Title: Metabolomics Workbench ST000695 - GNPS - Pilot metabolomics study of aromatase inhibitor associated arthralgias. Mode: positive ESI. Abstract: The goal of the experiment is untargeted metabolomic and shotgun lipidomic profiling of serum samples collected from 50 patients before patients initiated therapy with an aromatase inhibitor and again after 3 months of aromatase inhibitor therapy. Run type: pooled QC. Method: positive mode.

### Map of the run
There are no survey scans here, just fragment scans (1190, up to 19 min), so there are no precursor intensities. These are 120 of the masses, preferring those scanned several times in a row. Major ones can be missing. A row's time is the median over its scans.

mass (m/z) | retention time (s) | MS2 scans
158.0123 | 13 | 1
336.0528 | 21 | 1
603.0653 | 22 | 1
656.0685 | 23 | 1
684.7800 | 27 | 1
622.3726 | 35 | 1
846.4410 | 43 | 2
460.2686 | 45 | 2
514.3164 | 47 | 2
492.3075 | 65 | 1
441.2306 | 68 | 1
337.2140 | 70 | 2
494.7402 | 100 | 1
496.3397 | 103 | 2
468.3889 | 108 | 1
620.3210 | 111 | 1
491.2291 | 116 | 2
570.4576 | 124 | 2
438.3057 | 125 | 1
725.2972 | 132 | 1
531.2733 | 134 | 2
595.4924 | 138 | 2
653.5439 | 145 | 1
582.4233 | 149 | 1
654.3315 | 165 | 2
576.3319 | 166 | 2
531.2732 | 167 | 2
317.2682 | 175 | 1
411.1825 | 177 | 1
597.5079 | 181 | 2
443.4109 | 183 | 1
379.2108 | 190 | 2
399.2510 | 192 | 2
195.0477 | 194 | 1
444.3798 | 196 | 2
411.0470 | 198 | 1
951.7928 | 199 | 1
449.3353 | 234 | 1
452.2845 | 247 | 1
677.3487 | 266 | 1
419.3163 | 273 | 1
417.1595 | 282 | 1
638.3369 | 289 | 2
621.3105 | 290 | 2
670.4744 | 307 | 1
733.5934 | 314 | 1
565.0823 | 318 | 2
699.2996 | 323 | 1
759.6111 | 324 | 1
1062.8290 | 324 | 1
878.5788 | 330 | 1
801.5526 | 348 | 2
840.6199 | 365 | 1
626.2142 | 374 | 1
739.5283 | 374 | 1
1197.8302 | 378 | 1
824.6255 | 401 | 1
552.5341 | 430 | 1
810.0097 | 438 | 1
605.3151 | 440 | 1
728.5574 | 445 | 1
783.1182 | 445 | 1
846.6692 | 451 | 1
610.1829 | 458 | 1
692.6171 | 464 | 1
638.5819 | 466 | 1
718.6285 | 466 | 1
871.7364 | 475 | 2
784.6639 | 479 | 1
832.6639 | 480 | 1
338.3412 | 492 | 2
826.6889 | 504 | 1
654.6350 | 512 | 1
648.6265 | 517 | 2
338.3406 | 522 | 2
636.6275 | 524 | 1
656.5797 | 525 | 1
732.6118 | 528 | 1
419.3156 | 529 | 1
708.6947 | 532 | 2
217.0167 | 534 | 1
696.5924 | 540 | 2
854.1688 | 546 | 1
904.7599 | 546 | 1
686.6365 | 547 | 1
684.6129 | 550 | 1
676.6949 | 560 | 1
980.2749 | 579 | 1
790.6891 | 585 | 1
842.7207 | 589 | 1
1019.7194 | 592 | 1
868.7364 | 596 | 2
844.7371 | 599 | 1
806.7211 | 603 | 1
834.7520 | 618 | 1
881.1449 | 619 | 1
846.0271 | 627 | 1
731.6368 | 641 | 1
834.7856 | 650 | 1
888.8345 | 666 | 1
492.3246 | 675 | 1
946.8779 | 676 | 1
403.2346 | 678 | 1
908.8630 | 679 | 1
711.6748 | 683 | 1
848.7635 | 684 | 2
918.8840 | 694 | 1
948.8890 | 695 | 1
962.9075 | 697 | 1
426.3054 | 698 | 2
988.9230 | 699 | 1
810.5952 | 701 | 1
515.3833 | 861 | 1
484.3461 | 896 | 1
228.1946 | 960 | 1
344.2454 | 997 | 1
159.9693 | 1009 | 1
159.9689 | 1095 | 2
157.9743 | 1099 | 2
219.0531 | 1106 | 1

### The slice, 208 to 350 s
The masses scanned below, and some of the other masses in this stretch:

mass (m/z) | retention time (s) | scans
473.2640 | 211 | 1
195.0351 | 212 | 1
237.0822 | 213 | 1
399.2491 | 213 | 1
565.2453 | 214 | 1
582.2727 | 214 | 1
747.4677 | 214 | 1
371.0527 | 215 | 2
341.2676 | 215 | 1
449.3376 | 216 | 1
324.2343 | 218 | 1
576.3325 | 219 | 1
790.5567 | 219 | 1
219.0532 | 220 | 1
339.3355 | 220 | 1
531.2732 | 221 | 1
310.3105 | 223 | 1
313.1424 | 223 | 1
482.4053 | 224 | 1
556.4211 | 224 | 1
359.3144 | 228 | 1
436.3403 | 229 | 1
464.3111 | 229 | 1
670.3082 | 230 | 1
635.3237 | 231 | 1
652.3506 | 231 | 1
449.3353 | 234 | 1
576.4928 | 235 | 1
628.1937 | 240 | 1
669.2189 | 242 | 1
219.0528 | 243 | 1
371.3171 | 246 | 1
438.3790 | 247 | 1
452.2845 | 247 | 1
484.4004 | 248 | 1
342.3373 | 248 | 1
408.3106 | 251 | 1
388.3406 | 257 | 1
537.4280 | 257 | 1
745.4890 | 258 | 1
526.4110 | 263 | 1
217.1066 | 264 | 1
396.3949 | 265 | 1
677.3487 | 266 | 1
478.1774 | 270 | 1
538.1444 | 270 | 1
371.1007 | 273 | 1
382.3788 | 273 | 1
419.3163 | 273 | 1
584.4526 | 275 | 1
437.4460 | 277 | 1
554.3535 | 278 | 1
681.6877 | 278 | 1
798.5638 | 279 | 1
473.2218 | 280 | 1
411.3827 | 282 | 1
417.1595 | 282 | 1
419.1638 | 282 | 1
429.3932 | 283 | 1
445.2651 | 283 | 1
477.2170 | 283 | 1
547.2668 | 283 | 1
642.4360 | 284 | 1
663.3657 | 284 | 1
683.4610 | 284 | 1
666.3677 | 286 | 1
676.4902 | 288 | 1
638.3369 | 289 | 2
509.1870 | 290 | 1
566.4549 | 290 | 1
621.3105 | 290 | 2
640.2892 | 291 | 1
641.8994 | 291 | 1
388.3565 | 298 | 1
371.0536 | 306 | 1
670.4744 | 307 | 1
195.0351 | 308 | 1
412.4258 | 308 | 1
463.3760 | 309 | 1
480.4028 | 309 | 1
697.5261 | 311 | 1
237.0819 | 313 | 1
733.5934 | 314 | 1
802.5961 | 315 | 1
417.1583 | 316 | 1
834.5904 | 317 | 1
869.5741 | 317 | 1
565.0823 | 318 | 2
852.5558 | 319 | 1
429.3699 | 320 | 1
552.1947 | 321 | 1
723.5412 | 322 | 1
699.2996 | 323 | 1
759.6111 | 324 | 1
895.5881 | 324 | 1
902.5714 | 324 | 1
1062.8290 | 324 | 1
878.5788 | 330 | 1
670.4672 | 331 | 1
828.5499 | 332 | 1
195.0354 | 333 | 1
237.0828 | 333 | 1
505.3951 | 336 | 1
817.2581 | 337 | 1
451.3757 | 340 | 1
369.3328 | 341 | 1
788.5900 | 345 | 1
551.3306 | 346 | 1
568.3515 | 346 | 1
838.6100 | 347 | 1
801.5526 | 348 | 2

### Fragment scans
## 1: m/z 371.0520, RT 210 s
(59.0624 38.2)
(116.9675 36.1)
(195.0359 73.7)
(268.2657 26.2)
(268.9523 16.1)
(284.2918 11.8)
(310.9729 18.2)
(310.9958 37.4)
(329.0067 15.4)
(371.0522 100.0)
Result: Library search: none. Formula: undetermined. Precursor loses C3H6 to 329.0067.

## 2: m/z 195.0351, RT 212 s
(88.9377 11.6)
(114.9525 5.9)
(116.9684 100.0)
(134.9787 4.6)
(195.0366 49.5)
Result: Likely inorganic or metal-containing ion. (p = 0.80)

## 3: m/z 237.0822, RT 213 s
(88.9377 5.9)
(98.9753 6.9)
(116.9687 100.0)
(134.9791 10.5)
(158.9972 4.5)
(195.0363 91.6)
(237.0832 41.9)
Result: Likely inorganic or metal-containing ion. (p = 0.93)

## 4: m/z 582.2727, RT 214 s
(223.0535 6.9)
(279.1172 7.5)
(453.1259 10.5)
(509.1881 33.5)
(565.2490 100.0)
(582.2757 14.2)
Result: Best ion formula, uncertain: C29H46NO7P2+. (p = 0.59).
Peak formulas, by exact mass:
m/z 279.1172 C22H15+
m/z 509.1881 C25H35O7P2+
m/z 565.2490 C29H43O7P2+
m/z 582.2757 C29H46NO7P2+ (precursor)

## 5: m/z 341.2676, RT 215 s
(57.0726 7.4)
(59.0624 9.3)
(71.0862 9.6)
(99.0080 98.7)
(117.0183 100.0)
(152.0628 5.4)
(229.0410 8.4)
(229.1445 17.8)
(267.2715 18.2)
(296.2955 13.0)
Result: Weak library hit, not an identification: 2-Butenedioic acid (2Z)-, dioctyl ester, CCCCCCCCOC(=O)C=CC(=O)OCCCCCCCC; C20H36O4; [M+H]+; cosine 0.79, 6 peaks. Tentative formulas, best first: C20H37O4+ 0.80. If right, neutral C20H36O4, [M+H]+. Under C20H37O4+: assigned product ions: 229.1445 C12H21O4+, 117.0183 C4H5O4+, 99.0080 C4H3O3+, 71.0862 C5H11+.

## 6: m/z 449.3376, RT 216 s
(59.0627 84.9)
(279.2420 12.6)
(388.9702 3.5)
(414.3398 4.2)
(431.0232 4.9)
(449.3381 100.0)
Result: Best ion formula, uncertain: C26H45N2O4+. A better scan would help confirm this.

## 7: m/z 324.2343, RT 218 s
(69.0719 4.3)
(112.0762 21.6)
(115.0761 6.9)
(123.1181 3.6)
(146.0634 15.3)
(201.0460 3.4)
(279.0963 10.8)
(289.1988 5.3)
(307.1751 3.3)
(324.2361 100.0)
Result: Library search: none. Formula: undetermined. Precursor loses H2O + NH3 to 289.1988. Low-mass fragments fit 115.0761 C6H11O2+, 112.0762 C6H10NO+.

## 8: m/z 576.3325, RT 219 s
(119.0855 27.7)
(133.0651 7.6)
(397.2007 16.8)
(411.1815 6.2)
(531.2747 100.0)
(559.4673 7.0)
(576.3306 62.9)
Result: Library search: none. Tentative formulas, best first: C35H46NO6+ 0.36. Precursor loses C2H7N to 531.2747. Low-mass fragments fit 119.0855 C9H11+.

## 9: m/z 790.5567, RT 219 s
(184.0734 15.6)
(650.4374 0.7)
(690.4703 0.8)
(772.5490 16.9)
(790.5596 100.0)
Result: Best ion formula, uncertain: C42H81NO10P+. (p = 0.90). Likely class: Glycerophospholipids.
Peak formulas, by exact mass:
m/z 184.0734 C5H15NO4P+
m/z 650.4374 C33H65NO9P+
m/z 690.4703 C36H69NO9P+
m/z 772.5490 C42H79NO9P+
m/z 790.5596 C42H81NO10P+ (precursor)

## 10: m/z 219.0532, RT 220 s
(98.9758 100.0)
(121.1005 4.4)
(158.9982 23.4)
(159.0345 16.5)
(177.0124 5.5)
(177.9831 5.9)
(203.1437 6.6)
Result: Likely metal adduct ion. (p = 0.60)

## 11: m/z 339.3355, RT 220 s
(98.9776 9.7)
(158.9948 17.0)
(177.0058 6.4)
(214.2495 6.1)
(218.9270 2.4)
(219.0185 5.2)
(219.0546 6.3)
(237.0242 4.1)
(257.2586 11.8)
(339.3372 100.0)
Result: Ion formula C21H43N2O+; adduct and structure open.

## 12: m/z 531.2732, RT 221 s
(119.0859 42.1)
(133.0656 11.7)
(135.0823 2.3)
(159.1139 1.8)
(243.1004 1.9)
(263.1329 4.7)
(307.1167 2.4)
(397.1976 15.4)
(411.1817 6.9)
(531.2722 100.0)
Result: Best ion formula, uncertain: C33H39O6+. Another ion of the same compound would help confirm this. (p = 0.79).
Peak formulas, by exact mass:
m/z 119.0859 C9H11+
m/z 133.0656 C9H9O+
m/z 243.1004 C15H15O3+
m/z 307.1167 C16H19O6+
m/z 397.1976 C31H25+
m/z 411.1817 C24H27O6+
m/z 531.2722 C33H39O6+ (precursor)

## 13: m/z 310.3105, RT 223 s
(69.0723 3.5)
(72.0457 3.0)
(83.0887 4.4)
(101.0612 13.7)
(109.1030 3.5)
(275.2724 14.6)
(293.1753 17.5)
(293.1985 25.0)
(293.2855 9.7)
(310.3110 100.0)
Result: Best ion formula, uncertain: C20H40NO+.

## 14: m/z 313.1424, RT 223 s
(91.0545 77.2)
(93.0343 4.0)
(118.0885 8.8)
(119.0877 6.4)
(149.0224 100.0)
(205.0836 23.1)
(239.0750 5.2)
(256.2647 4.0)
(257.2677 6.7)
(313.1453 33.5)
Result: Ion formula C19H21O4+; adduct and structure open. A better scan would help confirm this.

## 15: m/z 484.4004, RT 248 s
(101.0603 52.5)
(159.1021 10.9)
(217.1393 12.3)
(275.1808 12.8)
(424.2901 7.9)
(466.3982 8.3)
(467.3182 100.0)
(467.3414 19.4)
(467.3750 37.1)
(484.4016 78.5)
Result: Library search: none. Formula: undetermined. Precursor loses NH3 to 467.3750. Low-mass fragments fit 159.1021 C8H15O3+, 101.0603 C5H9O2+.

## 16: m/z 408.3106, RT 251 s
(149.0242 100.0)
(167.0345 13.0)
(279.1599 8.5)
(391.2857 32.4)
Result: C24H42NO4+; most likely C24H38O4 as [M+NH4]+. No structure assigned. (p = 0.87). Likely class: Benzene and substituted derivatives.
Peak formulas, by exact mass:
m/z 149.0242 C8H5O3+
m/z 167.0345 C8H7O4+
m/z 279.1599 C16H23O4+
m/z 391.2857 C24H39O4+

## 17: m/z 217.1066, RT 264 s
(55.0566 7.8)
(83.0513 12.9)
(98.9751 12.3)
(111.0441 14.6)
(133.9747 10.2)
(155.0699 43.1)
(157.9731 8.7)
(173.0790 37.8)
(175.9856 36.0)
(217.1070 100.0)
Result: Best ion formula, uncertain: C10H17O5+. The call may need more than this one scan.

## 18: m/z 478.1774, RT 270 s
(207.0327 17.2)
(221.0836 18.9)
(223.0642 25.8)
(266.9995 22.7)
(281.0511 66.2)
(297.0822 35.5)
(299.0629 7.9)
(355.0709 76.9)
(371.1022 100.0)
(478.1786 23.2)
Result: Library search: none. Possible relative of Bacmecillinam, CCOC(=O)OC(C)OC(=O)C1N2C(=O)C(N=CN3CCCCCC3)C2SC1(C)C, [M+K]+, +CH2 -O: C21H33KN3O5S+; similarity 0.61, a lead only. Formula: undetermined.

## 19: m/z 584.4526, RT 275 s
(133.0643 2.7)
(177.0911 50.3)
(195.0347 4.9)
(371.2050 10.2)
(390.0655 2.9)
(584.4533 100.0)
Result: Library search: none. Tentative formulas, best first: C33H62NO7+ 0.67. Under C33H62NO7+: assigned ions: 371.2050 C19H31O7+, 177.0911 C11H13O2+, 133.0643 C9H9O+.

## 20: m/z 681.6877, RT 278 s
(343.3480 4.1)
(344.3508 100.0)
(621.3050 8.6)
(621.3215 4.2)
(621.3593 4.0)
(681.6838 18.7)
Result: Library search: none. Tentative formulas, best first: C43H89N2O3+ 0.39.

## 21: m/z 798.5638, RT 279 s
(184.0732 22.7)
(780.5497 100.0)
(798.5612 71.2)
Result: C44H81NO9P+; most likely C44H80NO9P as [M+H]+. No structure assigned. (p = 0.73).
Peak formulas, by exact mass:
m/z 184.0732 C5H15NO4P+
m/z 780.5497 C44H79NO8P+
m/z 798.5612 C44H81NO9P+ (precursor)

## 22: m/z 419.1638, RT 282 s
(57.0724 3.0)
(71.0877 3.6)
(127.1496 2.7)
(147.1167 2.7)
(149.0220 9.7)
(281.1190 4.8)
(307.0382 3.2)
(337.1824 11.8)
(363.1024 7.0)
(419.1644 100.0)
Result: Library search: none. Formula: undetermined. Precursor loses C4H8 to 363.1024. Low-mass fragments fit 147.1167 C11H15+.

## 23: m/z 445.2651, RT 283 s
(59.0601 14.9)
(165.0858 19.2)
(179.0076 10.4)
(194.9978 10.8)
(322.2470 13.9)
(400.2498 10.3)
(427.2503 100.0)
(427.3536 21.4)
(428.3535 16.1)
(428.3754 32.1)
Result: Best ion formula, uncertain: C20H37N4O7+. The call may need more than this one scan.

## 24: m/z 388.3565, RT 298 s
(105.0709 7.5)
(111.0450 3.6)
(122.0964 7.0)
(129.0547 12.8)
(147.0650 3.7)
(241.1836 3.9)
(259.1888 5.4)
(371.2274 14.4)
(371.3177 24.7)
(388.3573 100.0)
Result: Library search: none. Formula: undetermined. Low-mass fragments fit 122.0964 C8H12N+, 111.0450 C6H7O2+, 105.0709 C8H9+.

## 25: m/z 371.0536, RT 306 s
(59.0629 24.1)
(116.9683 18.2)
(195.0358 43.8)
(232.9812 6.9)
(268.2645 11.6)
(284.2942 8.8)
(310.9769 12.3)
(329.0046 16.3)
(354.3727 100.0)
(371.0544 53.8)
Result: Likely metal adduct ion. A better scan would help confirm this. (p = 0.75)

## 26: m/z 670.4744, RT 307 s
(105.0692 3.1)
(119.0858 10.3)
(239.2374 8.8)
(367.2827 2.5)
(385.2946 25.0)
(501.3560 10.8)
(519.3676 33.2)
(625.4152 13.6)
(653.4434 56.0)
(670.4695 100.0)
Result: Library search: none. Formula: undetermined. Low-mass fragments fit 119.0858 C9H11+, 105.0692 C8H9+.

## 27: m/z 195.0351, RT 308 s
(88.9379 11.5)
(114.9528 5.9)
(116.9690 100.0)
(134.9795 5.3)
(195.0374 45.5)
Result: Likely inorganic or metal-containing ion. (p = 0.80)

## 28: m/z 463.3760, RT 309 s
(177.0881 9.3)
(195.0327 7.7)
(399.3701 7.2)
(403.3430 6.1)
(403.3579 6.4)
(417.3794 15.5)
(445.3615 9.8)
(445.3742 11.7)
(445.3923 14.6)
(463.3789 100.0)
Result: Best ion formula, uncertain: C29H51O4+. A better scan would help confirm this.

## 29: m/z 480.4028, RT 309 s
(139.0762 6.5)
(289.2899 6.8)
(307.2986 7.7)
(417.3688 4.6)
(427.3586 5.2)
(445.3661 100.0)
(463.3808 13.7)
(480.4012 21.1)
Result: C29H54NO4+; most likely C29H50O4 as [M+NH4]+. No structure assigned. (p = 0.82).
Peak formulas, by exact mass:
m/z 139.0762 C8H11O2+
m/z 289.2899 C21H37+
m/z 307.2986 C21H39O+
m/z 427.3586 C29H47O2+
m/z 445.3661 C29H49O3+
m/z 463.3808 C29H51O4+
m/z 480.4012 C29H54NO4+ (precursor)
Ranked candidates for C29H50O4 [M+NH4]+:
Alpha-Tocospiro A, CC(=O)C1(O)C(C)=C(C)C(=O)C12CCC(C)(CCCC(C)CCCC(C)CCCC(C)C)O2 (0.19)
CC1=C(C)C(=O)C2(CCC(C)(O)CCCC(C)CCCC(C)CCCC(C)C)OC2(C)C1=O (0.12)
CC(=O)C12OC(C)(CCCC(C)CCCC(C)CCCC(C)C)CCC1(O)C(=O)C(C)=C2C (0.07)
not listed (0.62)

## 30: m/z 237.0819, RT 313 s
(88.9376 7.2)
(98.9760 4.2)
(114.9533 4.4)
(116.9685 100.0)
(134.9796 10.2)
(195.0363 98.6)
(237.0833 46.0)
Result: Likely inorganic or metal-containing ion. (p = 0.93)

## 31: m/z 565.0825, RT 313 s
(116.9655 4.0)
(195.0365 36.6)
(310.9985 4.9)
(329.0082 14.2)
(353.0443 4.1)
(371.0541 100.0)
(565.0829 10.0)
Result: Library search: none. Tentative formulas, best first: C16H27N2O16P2+ 0.51. If right, neutral C16H26N2O16P2, [M+H]+.

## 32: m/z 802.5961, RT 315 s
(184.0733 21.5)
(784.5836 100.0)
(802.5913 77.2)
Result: A weak lead: PC 36:2;O, C44H84NO9P, [M+H]+. A better scan would help confirm this. (p = 0.71).
Peak formulas, by exact mass:
m/z 184.0733 C5H15NO4P+
m/z 784.5836 C44H83NO8P+
m/z 802.5913 C44H85NO9P+ (precursor)

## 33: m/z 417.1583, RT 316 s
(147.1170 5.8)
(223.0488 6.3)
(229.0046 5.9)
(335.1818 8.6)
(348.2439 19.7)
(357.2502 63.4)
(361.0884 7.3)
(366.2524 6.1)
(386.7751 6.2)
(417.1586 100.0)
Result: Best ion formula, uncertain: C19H31O6P2+.

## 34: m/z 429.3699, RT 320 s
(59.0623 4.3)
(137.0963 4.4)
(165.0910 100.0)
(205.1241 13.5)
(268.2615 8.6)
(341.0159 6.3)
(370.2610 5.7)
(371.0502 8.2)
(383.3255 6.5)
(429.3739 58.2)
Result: Best ion formula, uncertain: C29H49O2+. A better scan would help confirm this. (p = 0.81).
Peak formulas, by exact mass:
m/z 137.0963 C9H13O+
m/z 165.0910 C10H13O2+
m/z 429.3739 C29H49O2+ (precursor)

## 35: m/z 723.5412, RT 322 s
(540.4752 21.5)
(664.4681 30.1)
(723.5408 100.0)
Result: A weak lead: SM 34:2;O2, C39H77N2O6P, [M+Na]+. (p = 0.55).
Peak formulas, by exact mass:
m/z 664.4681 C36H68NNaO6P+
m/z 723.5408 C39H77N2NaO6P+ (precursor)

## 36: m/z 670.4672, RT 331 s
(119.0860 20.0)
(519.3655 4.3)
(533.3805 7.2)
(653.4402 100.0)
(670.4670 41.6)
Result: C40H64NO7+; most likely C40H60O7 as [M+NH4]+. No structure assigned. (p = 0.79).
Peak formulas, by exact mass:
m/z 119.0860 C9H11+
m/z 519.3655 C31H51O6+
m/z 653.4402 C40H61O7+
m/z 670.4670 C40H64NO7+ (precursor)

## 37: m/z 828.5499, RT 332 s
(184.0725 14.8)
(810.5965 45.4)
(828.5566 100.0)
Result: Best ion formula, uncertain: C48H79NO8P+.

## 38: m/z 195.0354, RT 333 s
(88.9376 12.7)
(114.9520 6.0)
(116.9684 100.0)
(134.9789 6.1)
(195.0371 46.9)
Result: Likely inorganic or metal-containing ion. (p = 0.80)

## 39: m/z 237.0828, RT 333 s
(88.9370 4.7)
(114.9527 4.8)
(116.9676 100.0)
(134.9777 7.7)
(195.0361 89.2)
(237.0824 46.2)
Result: Likely inorganic or metal-containing ion. (p = 0.93)

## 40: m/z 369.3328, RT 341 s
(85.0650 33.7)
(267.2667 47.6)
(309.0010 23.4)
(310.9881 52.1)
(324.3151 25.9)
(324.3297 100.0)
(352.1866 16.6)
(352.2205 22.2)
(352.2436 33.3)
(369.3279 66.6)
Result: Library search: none. Formula: undetermined. Low-mass fragments fit 85.0650 C5H9O+.

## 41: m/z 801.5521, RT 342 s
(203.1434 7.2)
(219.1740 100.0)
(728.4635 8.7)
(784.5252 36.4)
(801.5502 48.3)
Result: Tentatively Irganox 3114, CC(C)(C)c1cc(Cn2c(=O)n(Cc3cc(C(C)(C)C)c(O)c(C(C)(C)C)c3)c(=O)n(Cc3cc(C(C)(C)C)c(O)c(C(C)(C)C)c3)c2=O)cc(C(C)(C)C)c1O (C48H69N3O6, [M+NH4]+). (p = 0.66). Likely class: Benzene and substituted derivatives.
Peak formulas, by exact mass:
m/z 203.1434 C14H19O+
m/z 219.1740 C15H23O+
m/z 728.4635 C44H62N3O6+
m/z 784.5252 C48H70N3O6+
m/z 801.5502 C48H73N4O6+ (precursor)
Ranked candidates for C48H69N3O6 [M+NH4]+:
Irganox 3114, CC(C)(C)c1cc(Cn2c(=O)n(Cc3cc(C(C)(C)C)c(O)c(C(C)(C)C)c3)c(=O)n(Cc3cc(C(C)(C)C)c(O)c(C(C)(C)C)c3)c2=O)cc(C(C)(C)C)c1O (0.66)
not listed (0.34)

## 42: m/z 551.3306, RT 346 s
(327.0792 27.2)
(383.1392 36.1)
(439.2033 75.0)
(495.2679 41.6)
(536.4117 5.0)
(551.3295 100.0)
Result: Tentatively bis(2,4-ditert-butylphenyl) phenyl phosphate, CC(C)(C)c1ccc(OP(=O)(Oc2ccccc2)Oc2ccc(C(C)(C)C)cc2C(C)(C)C)c(C(C)(C)C)c1 (C34H47O4P, [M+H]+). (p = 0.55). Likely class: Organic phosphoric acids and derivatives.
Peak formulas, by exact mass:
m/z 327.0792 C18H16O4P+
m/z 383.1392 C22H24O4P+
m/z 439.2033 C26H32O4P+
m/z 495.2679 C30H40O4P+
m/z 551.3295 C34H48O4P+ (precursor)
Ranked candidates for C34H47O4P [M+H]+:
bis(2,4-ditert-butylphenyl) phenyl phosphate, CC(C)(C)c1ccc(OP(=O)(Oc2ccccc2)Oc2ccc(C(C)(C)C)cc2C(C)(C)C)c(C(C)(C)C)c1 (0.55)
not listed (0.45)

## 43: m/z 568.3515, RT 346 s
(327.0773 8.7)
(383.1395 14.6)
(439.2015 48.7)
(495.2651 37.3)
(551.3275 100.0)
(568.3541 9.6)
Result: C34H51NO4P+; most likely C34H47O4P as [M+NH4]+. No structure assigned. (p = 0.90).
Peak formulas, by exact mass:
m/z 327.0773 C18H16O4P+
m/z 383.1395 C22H24O4P+
m/z 439.2015 C26H32O4P+
m/z 495.2651 C30H40O4P+
m/z 551.3275 C34H48O4P+
m/z 568.3541 C34H51NO4P+ (precursor)
Ranked candidates for C34H47O4P [M+NH4]+:
bis(2,4-ditert-butylphenyl) phenyl phosphate, CC(C)(C)c1ccc(OP(=O)(Oc2ccccc2)Oc2ccc(C(C)(C)C)cc2C(C)(C)C)c(C(C)(C)C)c1 (0.22)
CC(C)(C)c1ccc(OP(=O)(Oc2ccc(C(C)(C)C)cc2)Oc2ccc(C(C)(C)C)cc2C(C)(C)C)cc1 (in silico) (0.12)
not listed (0.66)

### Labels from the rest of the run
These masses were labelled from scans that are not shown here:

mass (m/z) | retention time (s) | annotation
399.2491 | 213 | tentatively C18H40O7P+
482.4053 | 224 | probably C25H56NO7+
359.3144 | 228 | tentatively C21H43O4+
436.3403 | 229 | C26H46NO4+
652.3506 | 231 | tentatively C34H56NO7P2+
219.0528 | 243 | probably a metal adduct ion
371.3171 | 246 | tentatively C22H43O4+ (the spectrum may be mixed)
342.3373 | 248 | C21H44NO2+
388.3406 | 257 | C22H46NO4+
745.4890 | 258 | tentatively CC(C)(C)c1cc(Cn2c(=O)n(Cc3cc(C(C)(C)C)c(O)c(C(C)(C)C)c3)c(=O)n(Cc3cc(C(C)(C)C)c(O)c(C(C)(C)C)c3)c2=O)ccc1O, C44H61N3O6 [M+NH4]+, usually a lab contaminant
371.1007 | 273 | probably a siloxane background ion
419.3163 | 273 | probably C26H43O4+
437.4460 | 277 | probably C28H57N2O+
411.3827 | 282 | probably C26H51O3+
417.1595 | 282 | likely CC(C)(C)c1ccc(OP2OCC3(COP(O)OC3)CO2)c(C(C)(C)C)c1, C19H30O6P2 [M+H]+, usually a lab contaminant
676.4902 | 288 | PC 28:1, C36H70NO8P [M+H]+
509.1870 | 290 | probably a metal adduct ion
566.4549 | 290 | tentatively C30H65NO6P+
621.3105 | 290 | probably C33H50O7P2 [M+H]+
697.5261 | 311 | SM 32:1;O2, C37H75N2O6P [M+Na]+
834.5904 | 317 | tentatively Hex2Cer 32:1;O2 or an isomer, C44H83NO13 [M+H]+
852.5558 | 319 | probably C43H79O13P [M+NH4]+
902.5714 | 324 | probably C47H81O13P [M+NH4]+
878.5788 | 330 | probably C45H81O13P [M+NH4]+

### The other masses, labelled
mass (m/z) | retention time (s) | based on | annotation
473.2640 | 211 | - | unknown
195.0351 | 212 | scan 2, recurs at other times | probably an inorganic or metal-containing ion (perhaps background, or a peak's tail)
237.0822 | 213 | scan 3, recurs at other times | probably an inorganic or metal-containing ion (perhaps background, or a peak's tail)
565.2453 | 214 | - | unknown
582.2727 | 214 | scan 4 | tentatively C29H46NO7P2+
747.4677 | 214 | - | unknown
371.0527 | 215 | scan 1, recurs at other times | unknown (perhaps background, or a peak's tail)
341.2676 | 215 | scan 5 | unknown
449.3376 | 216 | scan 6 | tentatively C26H45N2O4+
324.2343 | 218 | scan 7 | unknown
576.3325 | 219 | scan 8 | unknown
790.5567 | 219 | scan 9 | tentatively C42H81NO10P+
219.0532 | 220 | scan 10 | probably a metal adduct ion
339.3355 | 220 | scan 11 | probably C21H43N2O+
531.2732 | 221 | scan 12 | tentatively C33H39O6+
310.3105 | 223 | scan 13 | tentatively C20H40NO+
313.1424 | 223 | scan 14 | probably C19H21O4+
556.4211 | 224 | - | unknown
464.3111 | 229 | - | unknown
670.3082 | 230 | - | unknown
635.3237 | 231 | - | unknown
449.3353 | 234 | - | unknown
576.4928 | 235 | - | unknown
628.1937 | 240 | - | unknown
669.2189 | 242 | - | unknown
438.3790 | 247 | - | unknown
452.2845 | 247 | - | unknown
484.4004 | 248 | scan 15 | unknown
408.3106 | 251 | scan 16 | probably C24H38O4 [M+NH4]+
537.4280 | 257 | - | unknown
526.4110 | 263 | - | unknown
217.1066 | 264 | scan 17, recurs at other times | tentatively C10H17O5+ (perhaps background, or a peak's tail)
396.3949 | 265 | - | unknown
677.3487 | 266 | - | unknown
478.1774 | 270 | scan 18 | unknown
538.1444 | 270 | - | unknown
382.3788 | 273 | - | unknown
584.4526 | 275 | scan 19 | unknown
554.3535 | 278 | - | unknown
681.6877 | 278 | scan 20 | unknown
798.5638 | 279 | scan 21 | probably C44H80NO9P [M+H]+
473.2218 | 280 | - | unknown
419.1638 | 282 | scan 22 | unknown
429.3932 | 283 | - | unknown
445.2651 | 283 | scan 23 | tentatively C20H37N4O7+
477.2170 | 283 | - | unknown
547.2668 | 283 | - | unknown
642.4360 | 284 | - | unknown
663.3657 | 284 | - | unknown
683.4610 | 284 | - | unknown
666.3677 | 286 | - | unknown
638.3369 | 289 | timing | probably [M+NH4]+ of the molecule that gives 621.3105 (C33H50O7P2)
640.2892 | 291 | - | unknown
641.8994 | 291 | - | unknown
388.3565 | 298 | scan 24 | unknown
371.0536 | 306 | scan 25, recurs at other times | probably a metal adduct ion (perhaps background, or a peak's tail)
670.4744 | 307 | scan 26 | unknown
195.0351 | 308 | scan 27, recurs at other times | probably an inorganic or metal-containing ion (perhaps background, or a peak's tail)
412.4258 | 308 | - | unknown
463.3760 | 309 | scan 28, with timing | probably [M+H]+ of the molecule that gives 480.4028 (C29H50O4)
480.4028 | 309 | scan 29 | probably C29H50O4 [M+NH4]+
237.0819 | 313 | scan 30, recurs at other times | probably an inorganic or metal-containing ion (perhaps background, or a peak's tail)
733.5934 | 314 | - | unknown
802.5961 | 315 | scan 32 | tentatively PC 36:2;O, C44H84NO9P [M+H]+
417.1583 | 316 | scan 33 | tentatively C19H31O6P2+
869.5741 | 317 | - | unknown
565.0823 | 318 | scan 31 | unknown
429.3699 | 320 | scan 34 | tentatively C29H49O2+
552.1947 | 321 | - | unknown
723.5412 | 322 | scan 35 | tentatively SM 34:2;O2, C39H77N2O6P [M+Na]+
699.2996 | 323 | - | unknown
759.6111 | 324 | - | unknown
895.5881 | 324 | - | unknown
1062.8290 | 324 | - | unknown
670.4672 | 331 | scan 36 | probably C40H60O7 [M+NH4]+
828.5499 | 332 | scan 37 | tentatively C48H79NO8P+
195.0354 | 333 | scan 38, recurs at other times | probably an inorganic or metal-containing ion (perhaps background, or a peak's tail)
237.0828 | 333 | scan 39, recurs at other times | probably an inorganic or metal-containing ion (perhaps background, or a peak's tail)
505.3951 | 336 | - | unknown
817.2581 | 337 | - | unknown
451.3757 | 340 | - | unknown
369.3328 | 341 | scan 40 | unknown
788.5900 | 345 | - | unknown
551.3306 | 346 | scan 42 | tentatively bis(2,4-ditert-butylphenyl) phenyl phosphate, C34H47O4P [M+H]+, usually a lab contaminant
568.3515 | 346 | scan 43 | probably C34H47O4P [M+NH4]+
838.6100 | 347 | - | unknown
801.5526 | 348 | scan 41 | tentatively Irganox 3114, C48H69N3O6 [M+NH4]+, usually a lab contaminant

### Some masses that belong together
- At 290 s, 2 masses probably come from one molecule, C33H50O7P2: 621.3105 [M+H]+ and 638.3369 [M+NH4]+.
- At 309 s, 2 masses probably come from one molecule, C29H50O4: 480.4028 [M+NH4]+ and 463.3760 [M+H]+.